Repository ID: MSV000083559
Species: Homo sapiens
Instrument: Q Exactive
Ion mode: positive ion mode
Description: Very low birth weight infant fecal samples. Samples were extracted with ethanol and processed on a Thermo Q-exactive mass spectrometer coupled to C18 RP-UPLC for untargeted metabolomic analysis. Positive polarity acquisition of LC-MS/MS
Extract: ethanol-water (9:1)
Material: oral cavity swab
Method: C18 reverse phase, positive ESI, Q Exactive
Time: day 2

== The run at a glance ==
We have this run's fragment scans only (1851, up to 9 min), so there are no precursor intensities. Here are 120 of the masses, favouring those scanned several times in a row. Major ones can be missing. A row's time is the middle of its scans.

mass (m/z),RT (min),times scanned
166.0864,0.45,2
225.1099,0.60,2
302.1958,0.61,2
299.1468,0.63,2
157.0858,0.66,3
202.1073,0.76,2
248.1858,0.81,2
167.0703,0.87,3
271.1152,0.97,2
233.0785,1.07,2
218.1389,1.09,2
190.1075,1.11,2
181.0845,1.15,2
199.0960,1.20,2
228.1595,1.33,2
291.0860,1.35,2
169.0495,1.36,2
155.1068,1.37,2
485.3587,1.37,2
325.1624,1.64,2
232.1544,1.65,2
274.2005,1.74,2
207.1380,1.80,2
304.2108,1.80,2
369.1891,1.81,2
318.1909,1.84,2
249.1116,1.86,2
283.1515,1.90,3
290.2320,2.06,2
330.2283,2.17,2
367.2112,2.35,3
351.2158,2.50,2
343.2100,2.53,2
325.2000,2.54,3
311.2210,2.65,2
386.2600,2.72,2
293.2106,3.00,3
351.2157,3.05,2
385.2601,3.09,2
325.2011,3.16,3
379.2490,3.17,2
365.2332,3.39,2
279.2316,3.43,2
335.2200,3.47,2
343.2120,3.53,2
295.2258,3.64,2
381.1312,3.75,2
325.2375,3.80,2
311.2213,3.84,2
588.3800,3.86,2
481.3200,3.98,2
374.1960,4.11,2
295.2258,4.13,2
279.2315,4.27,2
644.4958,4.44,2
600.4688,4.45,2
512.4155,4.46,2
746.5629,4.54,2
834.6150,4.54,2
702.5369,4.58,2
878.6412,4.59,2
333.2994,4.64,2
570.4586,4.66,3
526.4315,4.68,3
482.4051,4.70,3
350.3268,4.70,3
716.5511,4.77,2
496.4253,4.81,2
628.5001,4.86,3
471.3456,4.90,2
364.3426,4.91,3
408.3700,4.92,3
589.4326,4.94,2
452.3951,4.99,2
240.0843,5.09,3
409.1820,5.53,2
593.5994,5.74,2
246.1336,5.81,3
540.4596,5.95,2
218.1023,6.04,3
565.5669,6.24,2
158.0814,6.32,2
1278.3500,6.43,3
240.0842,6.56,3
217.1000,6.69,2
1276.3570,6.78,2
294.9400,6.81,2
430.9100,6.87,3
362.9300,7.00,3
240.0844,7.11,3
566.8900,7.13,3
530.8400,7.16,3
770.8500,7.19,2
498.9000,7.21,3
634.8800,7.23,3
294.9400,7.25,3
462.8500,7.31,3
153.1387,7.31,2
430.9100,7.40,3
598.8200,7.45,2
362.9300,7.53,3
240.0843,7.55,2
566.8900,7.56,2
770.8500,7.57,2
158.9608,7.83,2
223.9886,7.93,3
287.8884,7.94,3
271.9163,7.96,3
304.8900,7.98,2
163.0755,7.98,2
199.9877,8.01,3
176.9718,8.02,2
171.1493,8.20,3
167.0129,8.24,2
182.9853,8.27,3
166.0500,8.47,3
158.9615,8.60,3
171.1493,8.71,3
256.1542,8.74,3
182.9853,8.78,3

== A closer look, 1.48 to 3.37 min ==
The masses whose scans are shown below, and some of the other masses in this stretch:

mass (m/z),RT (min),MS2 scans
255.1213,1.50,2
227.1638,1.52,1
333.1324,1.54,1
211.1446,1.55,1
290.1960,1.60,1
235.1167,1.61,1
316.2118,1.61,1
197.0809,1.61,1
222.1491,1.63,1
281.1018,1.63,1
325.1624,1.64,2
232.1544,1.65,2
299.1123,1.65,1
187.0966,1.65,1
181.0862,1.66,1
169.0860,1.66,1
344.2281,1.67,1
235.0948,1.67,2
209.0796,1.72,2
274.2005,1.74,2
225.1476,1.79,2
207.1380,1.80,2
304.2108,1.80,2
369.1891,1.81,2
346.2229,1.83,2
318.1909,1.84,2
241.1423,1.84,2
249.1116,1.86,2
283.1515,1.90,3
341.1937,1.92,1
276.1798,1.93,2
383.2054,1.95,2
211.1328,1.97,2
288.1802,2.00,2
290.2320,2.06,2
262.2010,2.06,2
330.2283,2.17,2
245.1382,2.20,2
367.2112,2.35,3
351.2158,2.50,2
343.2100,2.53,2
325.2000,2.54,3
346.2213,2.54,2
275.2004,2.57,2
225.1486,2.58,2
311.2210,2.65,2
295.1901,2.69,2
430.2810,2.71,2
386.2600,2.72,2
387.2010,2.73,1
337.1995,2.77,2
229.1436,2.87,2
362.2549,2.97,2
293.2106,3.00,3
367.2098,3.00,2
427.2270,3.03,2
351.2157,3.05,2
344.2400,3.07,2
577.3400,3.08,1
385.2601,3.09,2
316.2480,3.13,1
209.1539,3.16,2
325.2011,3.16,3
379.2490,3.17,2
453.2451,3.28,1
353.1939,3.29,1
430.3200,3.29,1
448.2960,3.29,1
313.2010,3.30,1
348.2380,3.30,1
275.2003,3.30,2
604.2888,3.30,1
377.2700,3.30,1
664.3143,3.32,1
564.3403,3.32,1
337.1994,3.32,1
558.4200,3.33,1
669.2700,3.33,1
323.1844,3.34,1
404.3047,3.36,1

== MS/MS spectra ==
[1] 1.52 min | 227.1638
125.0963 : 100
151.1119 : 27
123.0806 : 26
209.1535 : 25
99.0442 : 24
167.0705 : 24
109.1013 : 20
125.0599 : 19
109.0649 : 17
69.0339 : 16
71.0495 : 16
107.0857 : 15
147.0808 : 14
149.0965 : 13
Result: Composition C13H23O3+; not identified further. Confidence 1.00.
Peaks:
- 69.0339 = C4H5O+
- 71.0495 = C4H7O+
- 99.0442 = C5H7O2+
- 107.0857 = C8H11+
- 109.0649 = C7H9O+
- 109.1013 = C8H13+
- 125.0599 = C7H9O2+
- 125.0963 = C8H13O+
- 147.0808 = C10H11O+
- 149.0965 = C10H13O+
- 151.1119 = C10H15O+
- 209.1535 = C13H21O2+

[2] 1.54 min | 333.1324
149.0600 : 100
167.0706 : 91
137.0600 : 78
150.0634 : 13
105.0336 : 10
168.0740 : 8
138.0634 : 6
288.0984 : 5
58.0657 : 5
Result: Composition C18H21O6+; not identified further. Confidence 1.00.
Peaks:
- 105.0336 = C7H5O+
- 137.0600 = C8H9O2+
- 149.0600 = C9H9O2+
- 167.0706 = C9H11O3+

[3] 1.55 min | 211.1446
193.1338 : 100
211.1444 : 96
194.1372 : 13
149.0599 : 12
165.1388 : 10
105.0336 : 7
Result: Likely formula C11H18N2O2 ([M+H]+, ion C11H19N2O2+). Confidence 0.96.
Candidates for C11H18N2O2 [M+H]+, with the chance of each:
- 8-(1H-imidazol-5-yl)octanoic acid, O=C(O)CCCCCCCc1cnc[nH]1 0.38
- none of these 0.62
Peaks:
- 105.0336 = C7H5O+
- 165.1388 = C10H17N2+
- 193.1338 = C11H17N2O+
- 211.1444 = C11H19N2O2+ precursor

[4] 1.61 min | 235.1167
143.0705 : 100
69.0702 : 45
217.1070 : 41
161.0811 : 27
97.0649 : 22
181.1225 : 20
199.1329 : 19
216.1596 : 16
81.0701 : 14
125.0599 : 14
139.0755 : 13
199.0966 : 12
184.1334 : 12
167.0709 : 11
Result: Tentative composition C10H19O6+. Confidence 0.57.
Peaks:
- 69.0702 = C5H9+
- 81.0701 = C6H9+
- 97.0649 = C6H9O+
- 125.0599 = C7H9O2+
- 139.0755 = C8H11O2+
- 143.0705 = C7H11O3+
- 161.0811 = C7H13O4+
- 167.0709 = C9H11O3+
- 199.0966 = C10H15O4+
- 217.1070 = C10H17O5+

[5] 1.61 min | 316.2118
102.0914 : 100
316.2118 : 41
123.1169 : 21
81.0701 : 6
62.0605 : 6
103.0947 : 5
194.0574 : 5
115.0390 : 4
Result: Likely formula C16H29NO5 ([M+H]+, ion C16H30NO5+). Confidence 0.90. Likely class: Fatty Acyls.
Candidates for C16H29NO5 [M+H]+, with the chance of each:
- COC(=O)CCC(=O)OCCN1C(C)(C)CC(O)CC1(C)C 0.11
- CC1(C)CC(OC(=O)CCCC(=O)O)CC(C)(C)N1CCO (in silico) 0.03
- COC(=O)CCC(=O)OC1CC(C)(C)N(CCO)C(C)(C)C1 (in silico) 0.03
- none of these 0.83
Peaks:
- 62.0605 = C2H8NO+
- 81.0701 = C6H9+
- 102.0914 = C5H12NO+
- 115.0390 = C5H7O3+
- 123.1169 = C9H15+
- 316.2118 = C16H30NO5+ precursor

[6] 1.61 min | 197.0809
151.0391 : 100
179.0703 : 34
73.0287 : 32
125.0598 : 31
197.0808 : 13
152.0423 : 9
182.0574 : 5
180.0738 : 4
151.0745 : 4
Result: Composition C10H13O4+; not identified further. Confidence 1.00. Likely class: Organooxygen compounds.
Peaks:
- 73.0287 = C3H5O2+
- 125.0598 = C7H9O2+
- 151.0391 = C8H7O3+
- 151.0745 = C9H11O2+
- 179.0703 = C10H11O3+
- 197.0808 = C10H13O4+ precursor

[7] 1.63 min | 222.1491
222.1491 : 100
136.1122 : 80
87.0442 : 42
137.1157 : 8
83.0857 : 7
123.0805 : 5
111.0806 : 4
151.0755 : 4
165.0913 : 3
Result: Composition C13H20NO2+; not identified further. Confidence 1.00.
Peaks:
- 83.0857 = C6H11+
- 87.0442 = C4H7O2+
- 111.0806 = C7H11O+
- 136.1122 = C9H14N+
- 151.0755 = C9H11O2+
- 165.0913 = C10H13O2+
- 222.1491 = C13H20NO2+ precursor

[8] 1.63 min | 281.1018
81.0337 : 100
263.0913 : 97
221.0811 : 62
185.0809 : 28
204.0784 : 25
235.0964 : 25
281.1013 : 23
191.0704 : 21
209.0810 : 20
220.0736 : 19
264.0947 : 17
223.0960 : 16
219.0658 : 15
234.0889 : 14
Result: Composition C14H17O6+; not identified further. Confidence 0.99.
Peaks:
- 81.0337 = C5H5O+
- 185.0809 = C9H13O4+
- 191.0704 = C11H11O3+
- 204.0784 = C12H12O3+•
- 209.0810 = C11H13O4+
- 219.0658 = C12H11O4+
- 220.0736 = C12H12O4+•
- 221.0811 = C12H13O4+
- 223.0960 = C12H15O4+
- 234.0889 = C13H14O4+•
- 235.0964 = C13H15O4+
- 263.0913 = C14H15O5+
- 281.1013 = C14H17O6+ precursor

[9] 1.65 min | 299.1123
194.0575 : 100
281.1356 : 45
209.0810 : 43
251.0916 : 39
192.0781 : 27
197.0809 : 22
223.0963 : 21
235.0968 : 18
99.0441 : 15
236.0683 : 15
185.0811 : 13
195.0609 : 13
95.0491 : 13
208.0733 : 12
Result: Composition C14H19O7+; not identified further. Confidence 0.98.
Candidates for C14H20O8 [M+H-H2O]+, with the chance of each:
- COc1cc(OC2OC(CO)C(O)C2O)cc(OC)c1OC (in silico) 0.08
- COc1cc(OC2OCC(O)C(O)C2O)cc(OC)c1OC (in silico) 0.04
- none of these 0.88
Peaks:
- 95.0491 = C6H7O+
- 99.0441 = C5H7O2+
- 185.0811 = C9H13O4+
- 192.0781 = C11H12O3+•
- 194.0575 = C10H10O4+•
- 197.0809 = C10H13O4+
- 208.0733 = C11H12O4+•
- 209.0810 = C11H13O4+
- 223.0963 = C12H15O4+
- 235.0968 = C13H15O4+
- 236.0683 = C12H12O5+•
- 251.0916 = C13H15O5+

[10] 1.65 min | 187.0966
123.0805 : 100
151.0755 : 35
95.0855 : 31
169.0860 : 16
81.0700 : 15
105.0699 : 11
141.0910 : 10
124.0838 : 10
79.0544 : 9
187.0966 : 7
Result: Composition C9H15O4+; not identified further. Confidence 1.00.
Peaks:
- 79.0544 = C6H7+
- 81.0700 = C6H9+
- 95.0855 = C7H11+
- 105.0699 = C8H9+
- 141.0910 = C8H13O2+
- 151.0755 = C9H11O2+
- 169.0860 = C9H13O3+
- 187.0966 = C9H15O4+ precursor

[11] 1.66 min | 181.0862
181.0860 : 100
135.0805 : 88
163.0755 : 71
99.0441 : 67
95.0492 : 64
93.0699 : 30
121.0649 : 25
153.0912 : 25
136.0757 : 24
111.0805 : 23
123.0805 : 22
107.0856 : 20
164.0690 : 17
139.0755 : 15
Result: Composition C10H13O3+; not identified further. Confidence 1.00.
Peaks:
- 93.0699 = C7H9+
- 95.0492 = C6H7O+
- 99.0441 = C5H7O2+
- 107.0856 = C8H11+
- 111.0805 = C7H11O+
- 121.0649 = C8H9O+
- 135.0805 = C9H11O+
- 139.0755 = C8H11O2+
- 153.0912 = C9H13O2+
- 163.0755 = C10H11O2+
- 181.0860 = C10H13O3+ precursor

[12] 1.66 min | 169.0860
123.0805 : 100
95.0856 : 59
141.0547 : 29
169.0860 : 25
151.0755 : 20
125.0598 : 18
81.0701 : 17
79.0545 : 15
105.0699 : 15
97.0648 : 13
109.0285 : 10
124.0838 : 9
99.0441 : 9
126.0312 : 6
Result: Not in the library, but it fragments like Terrein (CCCC1CC(=O)C(=O)C1=O) offset by +14.0157 = +CH2. Likely C9H12O3, observed as [M+H]+. The formula is firmer than the structure.
Peaks:
- 79.0545 = C6H7+
- 81.0701 = C6H9+
- 95.0856 = C7H11+
- 97.0648 = C6H9O+
- 99.0441 = C5H7O2+
- 105.0699 = C8H9+
- 109.0285 = C6H5O2+
- 125.0598 = C7H9O2+
- 151.0755 = C9H11O2+
- 169.0860 = C9H13O3+ precursor

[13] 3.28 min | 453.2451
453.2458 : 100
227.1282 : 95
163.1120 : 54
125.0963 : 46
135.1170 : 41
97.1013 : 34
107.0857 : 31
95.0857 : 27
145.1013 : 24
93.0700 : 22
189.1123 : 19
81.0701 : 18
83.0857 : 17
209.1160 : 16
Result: Tentative composition C24H37O8+. This ion alone may not settle the call. Confidence 0.73.
Peaks:
- 81.0701 = C6H9+
- 83.0857 = C6H11+
- 93.0700 = C7H9+
- 95.0857 = C7H11+
- 97.1013 = C7H13+
- 107.0857 = C8H11+
- 125.0963 = C8H13O+
- 135.1170 = C10H15+
- 145.1013 = C11H13+
- 163.1120 = C11H15O+
- 189.1123 = C9H17O4+
- 227.1282 = C12H19O4+
- 453.2458 = C24H37O8+ precursor

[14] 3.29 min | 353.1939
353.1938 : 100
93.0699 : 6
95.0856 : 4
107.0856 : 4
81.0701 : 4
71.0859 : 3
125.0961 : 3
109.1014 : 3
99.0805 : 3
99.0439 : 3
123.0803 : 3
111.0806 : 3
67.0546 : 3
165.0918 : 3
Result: Composition C19H29O6+; not identified further. This scan alone may not settle the call. Confidence 0.92.
Peaks:
- 67.0546 = C5H7+
- 71.0859 = C5H11+
- 81.0701 = C6H9+
- 93.0699 = C7H9+
- 95.0856 = C7H11+
- 99.0439 = C5H7O2+
- 99.0805 = C6H11O+
- 107.0856 = C8H11+
- 109.1014 = C8H13+
- 111.0806 = C7H11O+
- 125.0961 = C8H13O+
- 165.0918 = C10H13O2+
- 353.1938 = C19H29O6+ precursor

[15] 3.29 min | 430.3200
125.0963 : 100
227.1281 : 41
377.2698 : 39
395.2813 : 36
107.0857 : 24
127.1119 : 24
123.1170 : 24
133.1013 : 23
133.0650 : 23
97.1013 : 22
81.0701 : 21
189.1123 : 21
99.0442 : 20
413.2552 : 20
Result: Neutral losses: H2O + NH3 to 395.2813. Low-mass fragments fit 133.1013 C10H13+, 123.1170 C9H15+, 107.0857 C8H11+, 97.1013 C7H13+, 81.0701 C6H9+.

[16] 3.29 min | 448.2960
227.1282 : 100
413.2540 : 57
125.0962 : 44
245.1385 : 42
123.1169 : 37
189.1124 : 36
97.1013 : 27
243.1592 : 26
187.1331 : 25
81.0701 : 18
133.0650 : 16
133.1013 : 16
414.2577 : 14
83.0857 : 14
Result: Low-mass fragments fit 133.1013 C10H13+, 123.1169 C9H15+, 97.1013 C7H13+, 83.0857 C6H11+, 81.0701 C6H9+.

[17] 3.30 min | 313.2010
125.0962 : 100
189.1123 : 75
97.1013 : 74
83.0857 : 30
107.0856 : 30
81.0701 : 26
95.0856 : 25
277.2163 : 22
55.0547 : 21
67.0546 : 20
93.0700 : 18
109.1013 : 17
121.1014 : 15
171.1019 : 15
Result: Tentative composition C17H29O5+. Confidence 0.88.
Peaks:
- 55.0547 = C4H7+
- 67.0546 = C5H7+
- 81.0701 = C6H9+
- 83.0857 = C6H11+
- 93.0700 = C7H9+
- 95.0856 = C7H11+
- 97.1013 = C7H13+
- 107.0856 = C8H11+
- 109.1013 = C8H13+
- 121.1014 = C9H13+
- 125.0962 = C8H13O+
- 171.1019 = C9H15O3+
- 189.1123 = C9H17O4+

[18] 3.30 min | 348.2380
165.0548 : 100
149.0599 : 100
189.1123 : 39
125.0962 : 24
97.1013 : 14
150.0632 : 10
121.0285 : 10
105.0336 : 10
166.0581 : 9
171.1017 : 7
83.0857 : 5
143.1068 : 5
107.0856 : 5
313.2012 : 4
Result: Likely formula C17H30O6 ([M+NH4]+, ion C17H34NO6+). Confidence 0.87.
Peaks:
- 83.0857 = C6H11+
- 97.1013 = C7H13+
- 105.0336 = C7H5O+
- 107.0856 = C8H11+
- 121.0285 = C7H5O2+
- 125.0962 = C8H13O+
- 143.1068 = C8H15O2+
- 149.0599 = C9H9O2+
- 165.0548 = C9H9O3+
- 171.1017 = C9H15O3+
- 189.1123 = C9H17O4+
- 313.2012 = C17H29O5+

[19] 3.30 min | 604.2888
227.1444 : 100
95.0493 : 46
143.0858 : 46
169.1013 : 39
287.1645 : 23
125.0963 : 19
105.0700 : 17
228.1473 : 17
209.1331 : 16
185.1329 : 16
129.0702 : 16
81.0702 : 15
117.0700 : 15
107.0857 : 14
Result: Low-mass fragments fit 169.1013 C13H13+, 143.0858 C11H11+, 129.0702 C10H9+, 117.0700 C9H9+, 107.0857 C8H11+, 105.0700 C8H9+, 81.0702 C6H9+.

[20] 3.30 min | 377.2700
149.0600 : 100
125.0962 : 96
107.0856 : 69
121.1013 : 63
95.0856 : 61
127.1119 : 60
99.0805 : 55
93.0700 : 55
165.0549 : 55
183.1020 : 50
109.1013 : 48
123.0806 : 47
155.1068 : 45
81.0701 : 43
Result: Ranked ion formulas (unconfirmed): C23H37O4+, score 0.58. Assuming C23H37O4+: fragment formulas: 183.1020 C10H15O3+, 165.0549 C9H9O3+, 155.1068 C9H15O2+, 149.0600 C9H9O2+, 127.1119 C8H15O+, 125.0962 C8H13O+, 121.1013 C9H13+, 109.1013 C8H13+, 107.0856 C8H11+, 99.0805 C6H11O+, 95.0856 C7H11+, 93.0700 C7H9+, 81.0701 C6H9+. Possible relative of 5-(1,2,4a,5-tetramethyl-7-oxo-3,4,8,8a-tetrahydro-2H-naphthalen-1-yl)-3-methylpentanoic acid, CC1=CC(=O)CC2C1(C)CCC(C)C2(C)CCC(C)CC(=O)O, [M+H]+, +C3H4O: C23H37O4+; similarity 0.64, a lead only.

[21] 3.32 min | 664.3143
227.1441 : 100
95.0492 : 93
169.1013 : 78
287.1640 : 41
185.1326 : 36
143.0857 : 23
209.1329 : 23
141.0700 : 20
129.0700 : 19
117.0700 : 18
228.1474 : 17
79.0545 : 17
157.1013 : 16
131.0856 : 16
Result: Likely formula C30H46O15 ([M+NH4]+, ion C30H50NO15+). This scan alone may not settle the call. Confidence 0.77.
Peaks:
- 79.0545 = C6H7+
- 95.0492 = C6H7O+
- 117.0700 = C9H9+
- 129.0700 = C10H9+
- 131.0856 = C10H11+
- 141.0700 = C11H9+
- 143.0857 = C11H11+
- 157.1013 = C12H13+
- 169.1013 = C13H13+
- 185.1326 = C14H17+
- 209.1329 = C16H17+
- 227.1441 = C16H19O+
- 287.1640 = C18H23O3+

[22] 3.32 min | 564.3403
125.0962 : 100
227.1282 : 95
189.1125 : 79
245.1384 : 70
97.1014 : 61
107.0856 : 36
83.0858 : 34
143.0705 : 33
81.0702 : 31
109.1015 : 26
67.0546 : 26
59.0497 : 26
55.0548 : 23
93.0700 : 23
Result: Likely formula C27H46O11 ([M+NH4]+, ion C27H50NO11+). This scan alone may not settle the call. Confidence 0.89.
Peaks:
- 55.0548 = C4H7+
- 59.0497 = C3H7O+
- 67.0546 = C5H7+
- 81.0702 = C6H9+
- 83.0858 = C6H11+
- 93.0700 = C7H9+
- 97.1014 = C7H13+
- 107.0856 = C8H11+
- 109.1015 = C8H13+
- 125.0962 = C8H13O+
- 143.0705 = C7H11O3+
- 189.1125 = C9H17O4+
- 227.1282 = C12H19O4+
- 245.1384 = C12H21O5+

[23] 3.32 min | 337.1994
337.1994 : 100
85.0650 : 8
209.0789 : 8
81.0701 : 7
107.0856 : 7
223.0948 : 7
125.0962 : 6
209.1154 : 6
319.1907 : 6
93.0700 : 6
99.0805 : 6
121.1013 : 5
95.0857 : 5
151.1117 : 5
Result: Tentative composition C19H29O5+. This scan alone may not settle the call. Confidence 0.86.
Peaks:
- 81.0701 = C6H9+
- 85.0650 = C5H9O+
- 93.0700 = C7H9+
- 95.0857 = C7H11+
- 99.0805 = C6H11O+
- 107.0856 = C8H11+
- 121.1013 = C9H13+
- 125.0962 = C8H13O+
- 151.1117 = C10H15O+
- 319.1907 = C19H27O4+
- 337.1994 = C19H29O5+ precursor

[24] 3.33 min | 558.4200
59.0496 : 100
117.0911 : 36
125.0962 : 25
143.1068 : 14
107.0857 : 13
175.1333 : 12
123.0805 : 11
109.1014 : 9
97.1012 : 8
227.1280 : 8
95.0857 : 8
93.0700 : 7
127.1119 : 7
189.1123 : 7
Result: Likely PPG (9), CC(O)COC(C)COC(C)COC(C)COC(C)COC(C)COC(C)COC(C)COC(C)CO (C27H56O10, [M+NH4]+). Confidence 0.90. Likely class: Organooxygen compounds.
Candidates for C27H56O10 [M+NH4]+, with the chance of each:
- PPG (9), CC(O)COC(C)COC(C)COC(C)COC(C)COC(C)COC(C)COC(C)COC(C)CO 0.90
- none of these 0.10
Peaks:
- 59.0496 = C3H7O+
- 93.0700 = C7H9+
- 95.0857 = C7H11+
- 97.1012 = C7H13+
- 107.0857 = C8H11+
- 109.1014 = C8H13+
- 117.0911 = C6H13O2+
- 125.0962 = C8H13O+
- 127.1119 = C8H15O+
- 143.1068 = C8H15O2+
- 175.1333 = C9H19O3+
- 189.1123 = C9H17O4+
- 227.1280 = C12H19O4+

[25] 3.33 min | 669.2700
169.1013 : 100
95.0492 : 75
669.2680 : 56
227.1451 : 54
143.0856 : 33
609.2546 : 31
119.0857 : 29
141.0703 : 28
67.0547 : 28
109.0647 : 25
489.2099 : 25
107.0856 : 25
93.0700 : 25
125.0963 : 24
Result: Elutes with scan 21, and together they fit one molecule, C30H46O15, as [M+NH4]+ there and [M+Na]+ here. From this scan alone: Neutral losses: C6H12O6 to 489.2099. Low-mass fragments fit 169.1013 C13H13+, 143.0856 C11H11+, 141.0703 C11H9+, 119.0857 C9H11+, 107.0856 C8H11+, 93.0700 C7H9+, 67.0547 C5H7+.

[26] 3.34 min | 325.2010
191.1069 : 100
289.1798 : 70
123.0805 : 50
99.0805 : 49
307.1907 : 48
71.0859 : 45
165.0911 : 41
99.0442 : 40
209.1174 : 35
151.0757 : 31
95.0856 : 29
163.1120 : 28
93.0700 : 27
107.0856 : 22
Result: Tentatively the lipid FA 18:4;O3 (C18H28O5, [M+H]+). Confidence 0.58.
Peaks:
- 71.0859 = C5H11+
- 93.0700 = C7H9+
- 95.0856 = C7H11+
- 99.0442 = C5H7O2+
- 99.0805 = C6H11O+
- 107.0856 = C8H11+
- 151.0757 = C9H11O2+
- 163.1120 = C11H15O+
- 165.0911 = C10H13O2+
- 191.1069 = C12H15O2+
- 209.1174 = C12H17O3+
- 289.1798 = C18H25O3+
- 307.1907 = C18H27O4+

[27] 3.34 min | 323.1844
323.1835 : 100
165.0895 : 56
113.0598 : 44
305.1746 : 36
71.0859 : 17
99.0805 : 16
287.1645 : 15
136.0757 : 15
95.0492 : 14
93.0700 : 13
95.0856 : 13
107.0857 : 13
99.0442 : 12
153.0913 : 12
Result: Tentative composition C18H27O5+. This scan alone may not settle the call. Confidence 0.79.
Peaks:
- 71.0859 = C5H11+
- 93.0700 = C7H9+
- 95.0492 = C6H7O+
- 95.0856 = C7H11+
- 99.0442 = C5H7O2+
- 99.0805 = C6H11O+
- 107.0857 = C8H11+
- 113.0598 = C6H9O2+
- 153.0913 = C9H13O2+
- 287.1645 = C18H23O3+
- 305.1746 = C18H25O4+
- 323.1835 = C18H27O5+ precursor

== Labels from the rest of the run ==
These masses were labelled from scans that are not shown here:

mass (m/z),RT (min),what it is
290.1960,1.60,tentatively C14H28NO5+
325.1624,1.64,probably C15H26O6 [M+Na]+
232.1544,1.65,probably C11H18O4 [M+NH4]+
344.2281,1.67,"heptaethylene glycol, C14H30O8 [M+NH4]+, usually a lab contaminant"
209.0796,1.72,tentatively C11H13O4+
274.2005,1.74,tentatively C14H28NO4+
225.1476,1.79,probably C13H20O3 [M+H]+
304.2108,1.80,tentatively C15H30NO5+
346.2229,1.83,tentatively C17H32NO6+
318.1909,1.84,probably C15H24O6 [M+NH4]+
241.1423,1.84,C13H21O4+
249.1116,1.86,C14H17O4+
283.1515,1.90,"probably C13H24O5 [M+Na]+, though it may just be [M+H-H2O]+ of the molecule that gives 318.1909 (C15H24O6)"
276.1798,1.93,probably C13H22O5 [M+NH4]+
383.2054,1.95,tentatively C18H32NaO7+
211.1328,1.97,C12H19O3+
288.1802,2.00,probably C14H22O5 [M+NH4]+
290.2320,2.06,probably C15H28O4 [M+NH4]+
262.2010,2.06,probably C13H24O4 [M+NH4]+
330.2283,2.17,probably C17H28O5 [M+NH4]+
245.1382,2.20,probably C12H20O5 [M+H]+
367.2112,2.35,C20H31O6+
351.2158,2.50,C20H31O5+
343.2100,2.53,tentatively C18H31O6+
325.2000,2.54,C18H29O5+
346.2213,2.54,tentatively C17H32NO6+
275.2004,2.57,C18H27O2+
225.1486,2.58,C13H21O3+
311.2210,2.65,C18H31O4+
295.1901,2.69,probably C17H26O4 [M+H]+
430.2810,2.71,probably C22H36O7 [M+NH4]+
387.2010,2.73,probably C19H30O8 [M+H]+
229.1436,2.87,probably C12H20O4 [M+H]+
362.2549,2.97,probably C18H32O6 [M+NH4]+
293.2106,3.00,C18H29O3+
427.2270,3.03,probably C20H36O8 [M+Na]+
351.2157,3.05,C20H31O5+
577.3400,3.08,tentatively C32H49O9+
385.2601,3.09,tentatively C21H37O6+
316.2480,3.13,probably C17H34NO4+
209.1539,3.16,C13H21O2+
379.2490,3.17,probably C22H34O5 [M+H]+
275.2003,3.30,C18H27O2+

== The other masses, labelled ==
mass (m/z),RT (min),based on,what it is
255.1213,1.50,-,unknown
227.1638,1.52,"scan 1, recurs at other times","C13H23O3+ (perhaps background, or a peak's tail)"
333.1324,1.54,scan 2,C18H21O6+
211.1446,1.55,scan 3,probably C11H18N2O2 [M+H]+
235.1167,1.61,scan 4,tentatively C10H19O6+
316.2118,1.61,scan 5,probably C16H29NO5 [M+H]+
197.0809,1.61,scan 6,C10H13O4+
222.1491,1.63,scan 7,C13H20NO2+
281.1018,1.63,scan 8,C14H17O6+
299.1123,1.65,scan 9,C14H19O7+
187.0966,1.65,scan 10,C9H15O4+
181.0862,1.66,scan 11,C10H13O3+
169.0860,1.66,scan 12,probably C9H12O3 [M+H]+
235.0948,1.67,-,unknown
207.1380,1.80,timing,probably [M+H-H2O]+ of the molecule that gives 225.1476 (C13H20O3)
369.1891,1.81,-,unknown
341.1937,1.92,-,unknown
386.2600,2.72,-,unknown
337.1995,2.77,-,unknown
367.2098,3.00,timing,probably [M+Na]+ of the molecule that gives 362.2549 (C18H32O6)
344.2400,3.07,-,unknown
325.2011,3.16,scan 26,"tentatively FA 18:4;O3, C18H28O5 [M+H]+"
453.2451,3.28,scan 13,tentatively C24H37O8+
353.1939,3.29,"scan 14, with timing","probably C19H29O6+, though it may just be [M+Na]+ of the molecule that gives 348.2380 (C17H30O6)"
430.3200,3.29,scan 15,unknown
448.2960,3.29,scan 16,unknown
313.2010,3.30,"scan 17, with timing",probably [M+H-H2O]+ of the molecule that gives 348.2380 (C17H30O6)
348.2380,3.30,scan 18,probably C17H30O6 [M+NH4]+
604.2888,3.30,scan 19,unknown
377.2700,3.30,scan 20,unknown
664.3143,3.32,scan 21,probably C30H46O15 [M+NH4]+
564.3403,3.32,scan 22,probably C27H46O11 [M+NH4]+
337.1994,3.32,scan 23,tentatively C19H29O5+
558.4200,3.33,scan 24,"likely PPG (9), C27H56O10 [M+NH4]+, usually a lab contaminant"
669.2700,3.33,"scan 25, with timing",probably [M+Na]+ of the molecule that gives 664.3143 (C30H46O15)
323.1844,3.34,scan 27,tentatively C18H27O5+
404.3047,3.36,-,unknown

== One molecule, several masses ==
- At 1.79 min, 2 masses probably come from one molecule, C13H20O3: 225.1476 [M+H]+ and 207.1380 [M+H-H2O]+.
- At 2.97 min, 2 masses probably come from one molecule, C18H32O6: 362.2549 [M+NH4]+ and 367.2098 [M+Na]+.
- At 3.30 min, 2 masses probably come from one molecule, C17H30O6: 348.2380 [M+NH4]+ and 313.2010 [M+H-H2O]+.
- At 3.32 min, 2 masses probably come from one molecule, C30H46O15: 664.3143 [M+NH4]+ and 669.2700 [M+Na]+.